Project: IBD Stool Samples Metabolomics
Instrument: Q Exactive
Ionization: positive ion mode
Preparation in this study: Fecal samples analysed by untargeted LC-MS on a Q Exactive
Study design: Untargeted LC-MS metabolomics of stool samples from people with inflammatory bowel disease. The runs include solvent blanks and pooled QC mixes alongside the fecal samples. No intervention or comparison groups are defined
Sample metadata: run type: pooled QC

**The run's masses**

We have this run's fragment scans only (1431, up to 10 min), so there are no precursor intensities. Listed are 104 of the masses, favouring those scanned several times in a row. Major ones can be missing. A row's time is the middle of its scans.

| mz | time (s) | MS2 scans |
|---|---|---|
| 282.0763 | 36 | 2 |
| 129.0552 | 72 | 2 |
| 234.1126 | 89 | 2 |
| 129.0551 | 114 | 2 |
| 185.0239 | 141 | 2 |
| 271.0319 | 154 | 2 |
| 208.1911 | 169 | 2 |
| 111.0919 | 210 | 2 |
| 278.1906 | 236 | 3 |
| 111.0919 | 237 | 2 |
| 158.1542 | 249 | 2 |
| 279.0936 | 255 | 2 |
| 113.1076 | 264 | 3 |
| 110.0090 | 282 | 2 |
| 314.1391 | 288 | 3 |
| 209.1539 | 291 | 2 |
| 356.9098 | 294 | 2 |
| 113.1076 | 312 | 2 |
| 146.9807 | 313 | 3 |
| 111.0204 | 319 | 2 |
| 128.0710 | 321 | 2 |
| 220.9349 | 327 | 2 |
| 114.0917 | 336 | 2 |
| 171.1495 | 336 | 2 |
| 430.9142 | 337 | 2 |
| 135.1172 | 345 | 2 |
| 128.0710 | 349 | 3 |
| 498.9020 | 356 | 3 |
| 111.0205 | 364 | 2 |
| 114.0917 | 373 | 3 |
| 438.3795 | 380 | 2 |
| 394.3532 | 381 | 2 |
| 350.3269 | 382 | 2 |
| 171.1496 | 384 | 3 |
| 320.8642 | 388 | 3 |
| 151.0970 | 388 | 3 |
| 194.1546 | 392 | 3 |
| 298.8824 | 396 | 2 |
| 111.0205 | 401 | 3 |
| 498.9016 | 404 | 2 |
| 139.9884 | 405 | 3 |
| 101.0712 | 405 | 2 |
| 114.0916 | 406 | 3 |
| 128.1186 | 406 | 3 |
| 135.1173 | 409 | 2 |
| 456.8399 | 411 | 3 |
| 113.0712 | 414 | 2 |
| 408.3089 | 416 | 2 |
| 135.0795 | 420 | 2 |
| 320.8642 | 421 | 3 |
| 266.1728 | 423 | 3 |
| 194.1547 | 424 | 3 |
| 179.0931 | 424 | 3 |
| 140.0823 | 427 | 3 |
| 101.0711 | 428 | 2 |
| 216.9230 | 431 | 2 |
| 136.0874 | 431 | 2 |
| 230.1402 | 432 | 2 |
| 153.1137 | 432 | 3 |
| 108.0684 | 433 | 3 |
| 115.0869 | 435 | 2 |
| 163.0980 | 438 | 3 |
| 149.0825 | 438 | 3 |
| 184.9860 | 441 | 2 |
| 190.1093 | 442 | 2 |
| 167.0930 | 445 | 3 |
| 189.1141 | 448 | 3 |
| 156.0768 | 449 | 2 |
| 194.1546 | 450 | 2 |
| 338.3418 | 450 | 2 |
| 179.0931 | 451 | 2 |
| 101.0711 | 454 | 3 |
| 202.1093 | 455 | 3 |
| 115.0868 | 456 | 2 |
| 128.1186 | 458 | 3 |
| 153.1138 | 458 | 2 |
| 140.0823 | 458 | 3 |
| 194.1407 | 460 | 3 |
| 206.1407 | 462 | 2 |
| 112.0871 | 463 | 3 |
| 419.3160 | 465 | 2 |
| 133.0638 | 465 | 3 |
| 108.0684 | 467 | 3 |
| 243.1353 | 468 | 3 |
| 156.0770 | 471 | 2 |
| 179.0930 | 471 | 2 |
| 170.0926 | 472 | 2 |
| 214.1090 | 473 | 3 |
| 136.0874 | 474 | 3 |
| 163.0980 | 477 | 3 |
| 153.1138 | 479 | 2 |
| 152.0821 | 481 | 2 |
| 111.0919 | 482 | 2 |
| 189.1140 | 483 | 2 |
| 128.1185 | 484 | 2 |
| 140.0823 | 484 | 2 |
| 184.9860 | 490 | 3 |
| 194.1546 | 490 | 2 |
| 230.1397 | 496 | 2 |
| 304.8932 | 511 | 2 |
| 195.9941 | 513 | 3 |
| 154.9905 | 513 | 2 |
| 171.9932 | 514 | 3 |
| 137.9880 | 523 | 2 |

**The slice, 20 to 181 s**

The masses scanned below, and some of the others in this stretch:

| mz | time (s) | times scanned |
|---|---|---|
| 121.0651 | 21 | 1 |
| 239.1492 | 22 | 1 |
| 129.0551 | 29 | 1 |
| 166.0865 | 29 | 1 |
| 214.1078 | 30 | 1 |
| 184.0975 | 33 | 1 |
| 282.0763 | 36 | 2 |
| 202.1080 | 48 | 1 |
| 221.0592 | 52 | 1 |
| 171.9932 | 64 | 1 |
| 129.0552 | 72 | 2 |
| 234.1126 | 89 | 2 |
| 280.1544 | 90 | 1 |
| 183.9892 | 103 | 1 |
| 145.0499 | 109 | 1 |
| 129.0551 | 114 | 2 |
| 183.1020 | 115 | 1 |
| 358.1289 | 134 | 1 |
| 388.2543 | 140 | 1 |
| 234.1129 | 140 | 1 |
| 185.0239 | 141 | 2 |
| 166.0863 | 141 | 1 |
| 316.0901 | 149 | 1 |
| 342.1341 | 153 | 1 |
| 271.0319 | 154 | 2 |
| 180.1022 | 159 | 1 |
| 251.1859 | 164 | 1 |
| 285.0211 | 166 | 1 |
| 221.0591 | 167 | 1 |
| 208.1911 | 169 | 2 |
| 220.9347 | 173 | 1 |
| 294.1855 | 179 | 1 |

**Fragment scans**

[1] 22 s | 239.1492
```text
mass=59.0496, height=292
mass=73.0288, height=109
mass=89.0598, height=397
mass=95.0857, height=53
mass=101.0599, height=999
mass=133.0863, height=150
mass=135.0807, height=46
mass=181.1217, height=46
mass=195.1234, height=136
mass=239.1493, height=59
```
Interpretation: Ion C10H23O6+, likely [M+H]+ of C10H22O6; structure open.
Peaks:
- 59.0496 C3H7O+ (loss of C7H16O5)
- 73.0288 C3H5O2+
- 89.0598 C4H9O2+ (loss of C6H14O4)
- 95.0857 C7H11+
- 101.0599 C5H9O2+
- 133.0863 C6H13O3+ (loss of C4H10O3)
- 135.0807 C9H11O+
- 195.1234 C8H19O5+ (loss of C2H4O)
- 239.1493 precursor

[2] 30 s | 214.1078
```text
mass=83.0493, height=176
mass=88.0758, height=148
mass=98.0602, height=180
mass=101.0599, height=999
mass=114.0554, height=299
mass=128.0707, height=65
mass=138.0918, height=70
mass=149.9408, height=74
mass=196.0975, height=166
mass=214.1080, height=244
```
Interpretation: Ion C10H16NO4+, likely [M+H]+ of C10H15NO4; structure open.
Peaks:
- 83.0493 C5H7O+ (loss of C5H9NO3)
- 88.0758 C4H10NO+ (loss of C6H6O3)
- 98.0602 C5H8NO+ (loss of C5H8O3)
- 101.0599 C5H9O2+ (loss of C5H7NO2)
- 114.0554 C5H8NO2+ (loss of C5H8O2)
- 128.0707 C6H10NO2+ (loss of C4H6O2)
- 138.0918 C8H12NO+ (loss of C2H4O3)
- 196.0975 C10H14NO3+ (loss of H2O)
- 214.1080 precursor

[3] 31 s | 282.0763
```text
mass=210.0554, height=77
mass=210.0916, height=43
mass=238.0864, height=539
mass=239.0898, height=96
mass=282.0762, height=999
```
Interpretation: Composition C16H12NO4+; not identified further.
Peaks:
- 210.0554 C13H8NO2+ (loss of C3H4O2)
- 210.0916 C14H12NO+ (loss of C2O3)
- 238.0864 C15H12NO2+ (loss of CO2)
- 282.0762 precursor

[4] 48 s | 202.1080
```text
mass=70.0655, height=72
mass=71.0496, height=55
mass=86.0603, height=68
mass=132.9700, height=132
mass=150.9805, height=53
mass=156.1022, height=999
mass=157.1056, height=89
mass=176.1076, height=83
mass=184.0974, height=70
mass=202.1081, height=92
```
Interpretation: Composition C9H16NO4+; not identified further. Class: Carboxylic acids and derivatives.
Peaks:
- 70.0655 C4H8N+ (loss of C5H8O4)
- 71.0496 C4H7O+ (loss of C5H9NO3)
- 86.0603 C4H8NO+ (loss of C5H8O3)
- 156.1022 C8H14NO2+ (loss of CH2O2)
- 184.0974 C9H14NO3+ (loss of H2O)
- 202.1081 precursor

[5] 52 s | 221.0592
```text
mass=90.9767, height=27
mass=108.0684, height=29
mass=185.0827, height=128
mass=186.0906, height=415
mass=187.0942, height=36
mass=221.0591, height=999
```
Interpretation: Ion C10H10ClN4+, likely [M+H]+ of C10H9ClN4; structure open.
Peaks:
- 185.0827 C10H9N4+ (loss of HCl)
- 186.0906 C10H10N4+•
- 221.0591 precursor
Possible structures for C10H9ClN4 [M+H]+ (probability):
- 4-N-(6-chloropyridazin-3-yl)benzene-1,4-diamine, Nc1ccc(Nc2ccc(Cl)nn2)cc1 (0.29)
- 4-N-(5-chloropyrimidin-2-yl)benzene-1,4-diamine, Nc1ccc(Nc2ncc(Cl)cn2)cc1 (0.04)
- Nc1ccc(Nc2nccc(Cl)n2)cc1 (in silico) (0.03)
- not listed (0.64)

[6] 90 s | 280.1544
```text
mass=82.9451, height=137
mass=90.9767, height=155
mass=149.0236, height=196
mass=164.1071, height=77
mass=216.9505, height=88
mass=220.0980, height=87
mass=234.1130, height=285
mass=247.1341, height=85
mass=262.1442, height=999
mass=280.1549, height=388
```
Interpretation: Composition C15H22NO4+; not identified further.
Peaks:
- 149.0236 C8H5O3+ (loss of C7H17NO)
- 164.1071 C10H14NO+ (loss of C5H8O3)
- 220.0980 C12H14NO3+ (loss of C3H8O)
- 234.1130 C13H16NO3+ (loss of C2H6O)
- 262.1442 C15H20NO3+ (loss of H2O)
- 280.1549 precursor

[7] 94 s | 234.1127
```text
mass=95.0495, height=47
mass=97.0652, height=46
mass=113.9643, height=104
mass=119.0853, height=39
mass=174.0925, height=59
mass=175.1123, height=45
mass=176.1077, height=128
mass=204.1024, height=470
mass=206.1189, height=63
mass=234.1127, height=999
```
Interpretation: Composition C13H16NO3+; not identified further.
Peaks:
- 95.0495 C6H7O+ (loss of C7H9NO2)
- 97.0652 C6H9O+ (loss of C7H7NO2)
- 119.0853 C9H11+ (loss of C4H5NO3)
- 174.0925 C11H12NO+ (loss of C2H4O2)
- 175.1123 C12H15O+ (loss of CHNO2)
- 176.1077 C11H14NO+ (loss of C2H2O2)
- 204.1024 C12H14NO2+ (loss of CH2O)
- 206.1189 C12H16NO2+ (loss of CO)
- 234.1127 precursor

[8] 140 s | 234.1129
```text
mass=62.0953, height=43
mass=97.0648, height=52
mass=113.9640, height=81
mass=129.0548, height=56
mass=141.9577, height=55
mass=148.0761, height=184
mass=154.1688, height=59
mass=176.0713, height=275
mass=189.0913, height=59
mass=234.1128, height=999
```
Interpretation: Best ion formula, uncertain: C13H16NO3+.
Peaks:
- 97.0648 C6H9O+ (loss of C7H7NO2)
- 129.0548 C6H9O3+ (loss of C7H7N)
- 148.0761 C9H10NO+ (loss of C4H6O2)
- 176.0713 C10H10NO2+ (loss of C3H6O)
- 189.0913 C12H13O2+ (loss of CH3NO)
- 234.1128 precursor
Possible structures for C13H15NO3 [M+H]+ (probability):
- 4-methyl-7-(3-oxobutyl)-1,4-benzoxazin-3-one, CC(=O)CCc1ccc2c(c1)OCC(=O)N2C (0.11)
- 4-methyl-6-(3-oxobutyl)-1,4-benzoxazin-3-one, CC(=O)CCc1ccc2c(c1)N(C)C(=O)CO2 (0.04)
- 2-methyl-7-(3-oxobutyl)-4H-1,4-benzoxazin-3-one, CC(=O)CCc1ccc2c(c1)OC(C)C(=O)N2 (0.04)
- Colletotrin A, CC1(C)OCCC2(O)Oc3ccccc3N=C12 (0.03)
- not listed (0.78)

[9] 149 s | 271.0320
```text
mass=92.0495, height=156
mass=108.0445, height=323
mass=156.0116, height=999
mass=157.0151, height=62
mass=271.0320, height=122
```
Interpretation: [M+H]+ of sulfamethizole (C9H10N4O2S2); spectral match. s1c(C)nnc1NS(=O)(=O)c1ccc(N)cc1. Belongs to Benzenoids > Benzene and substituted derivatives.
Peaks:
- 92.0495 C6H6N+ from *c1ccc(N)cc1
- 108.0445 C6H6NO+ (loss of C3H5N3OS2)
- 156.0116 C6H6NO2S+ from *S(=O)(=O)c1ccc(N)cc1
- 271.0320 precursor

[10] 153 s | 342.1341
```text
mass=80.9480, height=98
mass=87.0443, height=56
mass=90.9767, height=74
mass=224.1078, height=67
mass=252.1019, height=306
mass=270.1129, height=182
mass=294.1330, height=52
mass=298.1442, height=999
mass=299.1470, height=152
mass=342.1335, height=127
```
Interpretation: Best ion formula, uncertain: C19H20NO5+. Another ion of the same compound would help confirm this.
Peaks:
- 87.0443 C4H7O2+
- 224.1078 C15H14NO+ (loss of C4H6O4)
- 252.1019 C16H14NO2+ (loss of C3H6O3)
- 270.1129 C16H16NO3+ (loss of C3H4O2)
- 298.1442 C18H20NO3+ (loss of CO2)
- 342.1335 precursor

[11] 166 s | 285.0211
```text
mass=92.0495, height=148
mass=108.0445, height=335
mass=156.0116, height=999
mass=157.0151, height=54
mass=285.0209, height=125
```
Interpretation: Composition C10H10ClN4O2S+; not identified further. Class: Benzene and substituted derivatives.
Peaks:
- 92.0495 C6H6N+ (loss of C4H4ClN3O2S)
- 108.0445 C6H6NO+ (loss of C4H4ClN3OS)
- 156.0116 C6H6NO2S+ (loss of C4H4ClN3)
- 285.0209 precursor

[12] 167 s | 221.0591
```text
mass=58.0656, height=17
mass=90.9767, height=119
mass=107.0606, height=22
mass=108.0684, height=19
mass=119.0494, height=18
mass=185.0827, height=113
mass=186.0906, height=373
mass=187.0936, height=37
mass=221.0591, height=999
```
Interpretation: Ion C10H10ClN4+, likely [M+H]+ of C10H9ClN4; structure open.
Peaks:
- 107.0606 C6H7N2+ (loss of C4H3ClN2)
- 185.0827 C10H9N4+ (loss of HCl)
- 186.0906 C10H10N4+•
- 221.0591 precursor
Possible structures for C10H9ClN4 [M+H]+ (probability):
- 4-N-(5-chloropyrimidin-2-yl)benzene-1,4-diamine, Nc1ccc(Nc2ncc(Cl)cn2)cc1 (0.26)
- Nc1ccc(Nc2nccc(Cl)n2)cc1 (in silico) (0.12)
- 4-N-(6-chloropyridazin-3-yl)benzene-1,4-diamine, Nc1ccc(Nc2ccc(Cl)nn2)cc1 (0.03)
- not listed (0.59)

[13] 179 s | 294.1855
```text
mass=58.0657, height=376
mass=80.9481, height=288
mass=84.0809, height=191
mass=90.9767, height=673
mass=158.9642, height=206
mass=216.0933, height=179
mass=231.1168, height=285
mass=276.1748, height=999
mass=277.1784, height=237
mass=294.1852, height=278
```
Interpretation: Ion C20H24NO+, likely [M+H]+ of C20H23NO; structure open. Class: Dibenzocycloheptenes.
Peaks:
- 58.0657 C3H8N+
- 84.0809 C5H10N+
- 216.0933 C17H12+•
- 231.1168 C18H15+
- 276.1748 C20H22N+ (loss of H2O)
- 294.1852 precursor

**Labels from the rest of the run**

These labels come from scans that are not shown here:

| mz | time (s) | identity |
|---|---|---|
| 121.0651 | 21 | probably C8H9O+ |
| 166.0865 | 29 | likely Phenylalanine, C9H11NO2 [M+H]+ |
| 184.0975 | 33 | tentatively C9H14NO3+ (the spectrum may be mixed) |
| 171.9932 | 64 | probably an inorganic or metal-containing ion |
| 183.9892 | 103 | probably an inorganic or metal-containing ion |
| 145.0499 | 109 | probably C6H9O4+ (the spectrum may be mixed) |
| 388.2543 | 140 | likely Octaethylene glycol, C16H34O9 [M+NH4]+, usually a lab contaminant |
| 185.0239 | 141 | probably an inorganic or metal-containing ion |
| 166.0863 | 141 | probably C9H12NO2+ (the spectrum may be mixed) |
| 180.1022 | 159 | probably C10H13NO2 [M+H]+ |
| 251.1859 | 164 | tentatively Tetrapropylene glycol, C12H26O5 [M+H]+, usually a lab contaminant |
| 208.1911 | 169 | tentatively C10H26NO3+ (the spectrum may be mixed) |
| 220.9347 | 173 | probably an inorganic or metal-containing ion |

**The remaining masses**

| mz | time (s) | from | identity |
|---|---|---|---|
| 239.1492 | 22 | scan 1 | probably C10H22O6 [M+H]+ |
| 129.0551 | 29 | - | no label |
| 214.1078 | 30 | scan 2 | probably C10H15NO4 [M+H]+ |
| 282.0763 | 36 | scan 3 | C16H12NO4+ |
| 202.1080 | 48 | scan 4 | C9H16NO4+ |
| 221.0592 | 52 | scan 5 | probably C10H9ClN4 [M+H]+ |
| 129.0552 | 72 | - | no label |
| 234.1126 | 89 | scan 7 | C13H16NO3+ |
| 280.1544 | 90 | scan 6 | C15H22NO4+ |
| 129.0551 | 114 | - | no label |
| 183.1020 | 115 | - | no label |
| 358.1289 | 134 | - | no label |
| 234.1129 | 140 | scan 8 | tentatively C13H16NO3+ |
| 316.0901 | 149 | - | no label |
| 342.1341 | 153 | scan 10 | tentatively C19H20NO5+ |
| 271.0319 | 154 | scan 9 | putatively sulfamethizole, C9H10N4O2S2 [M+H]+, often an added standard |
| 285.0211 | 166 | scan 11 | C10H10ClN4O2S+ |
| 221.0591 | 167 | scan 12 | probably C10H9ClN4 [M+H]+ |
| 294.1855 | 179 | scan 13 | probably C20H23NO [M+H]+ |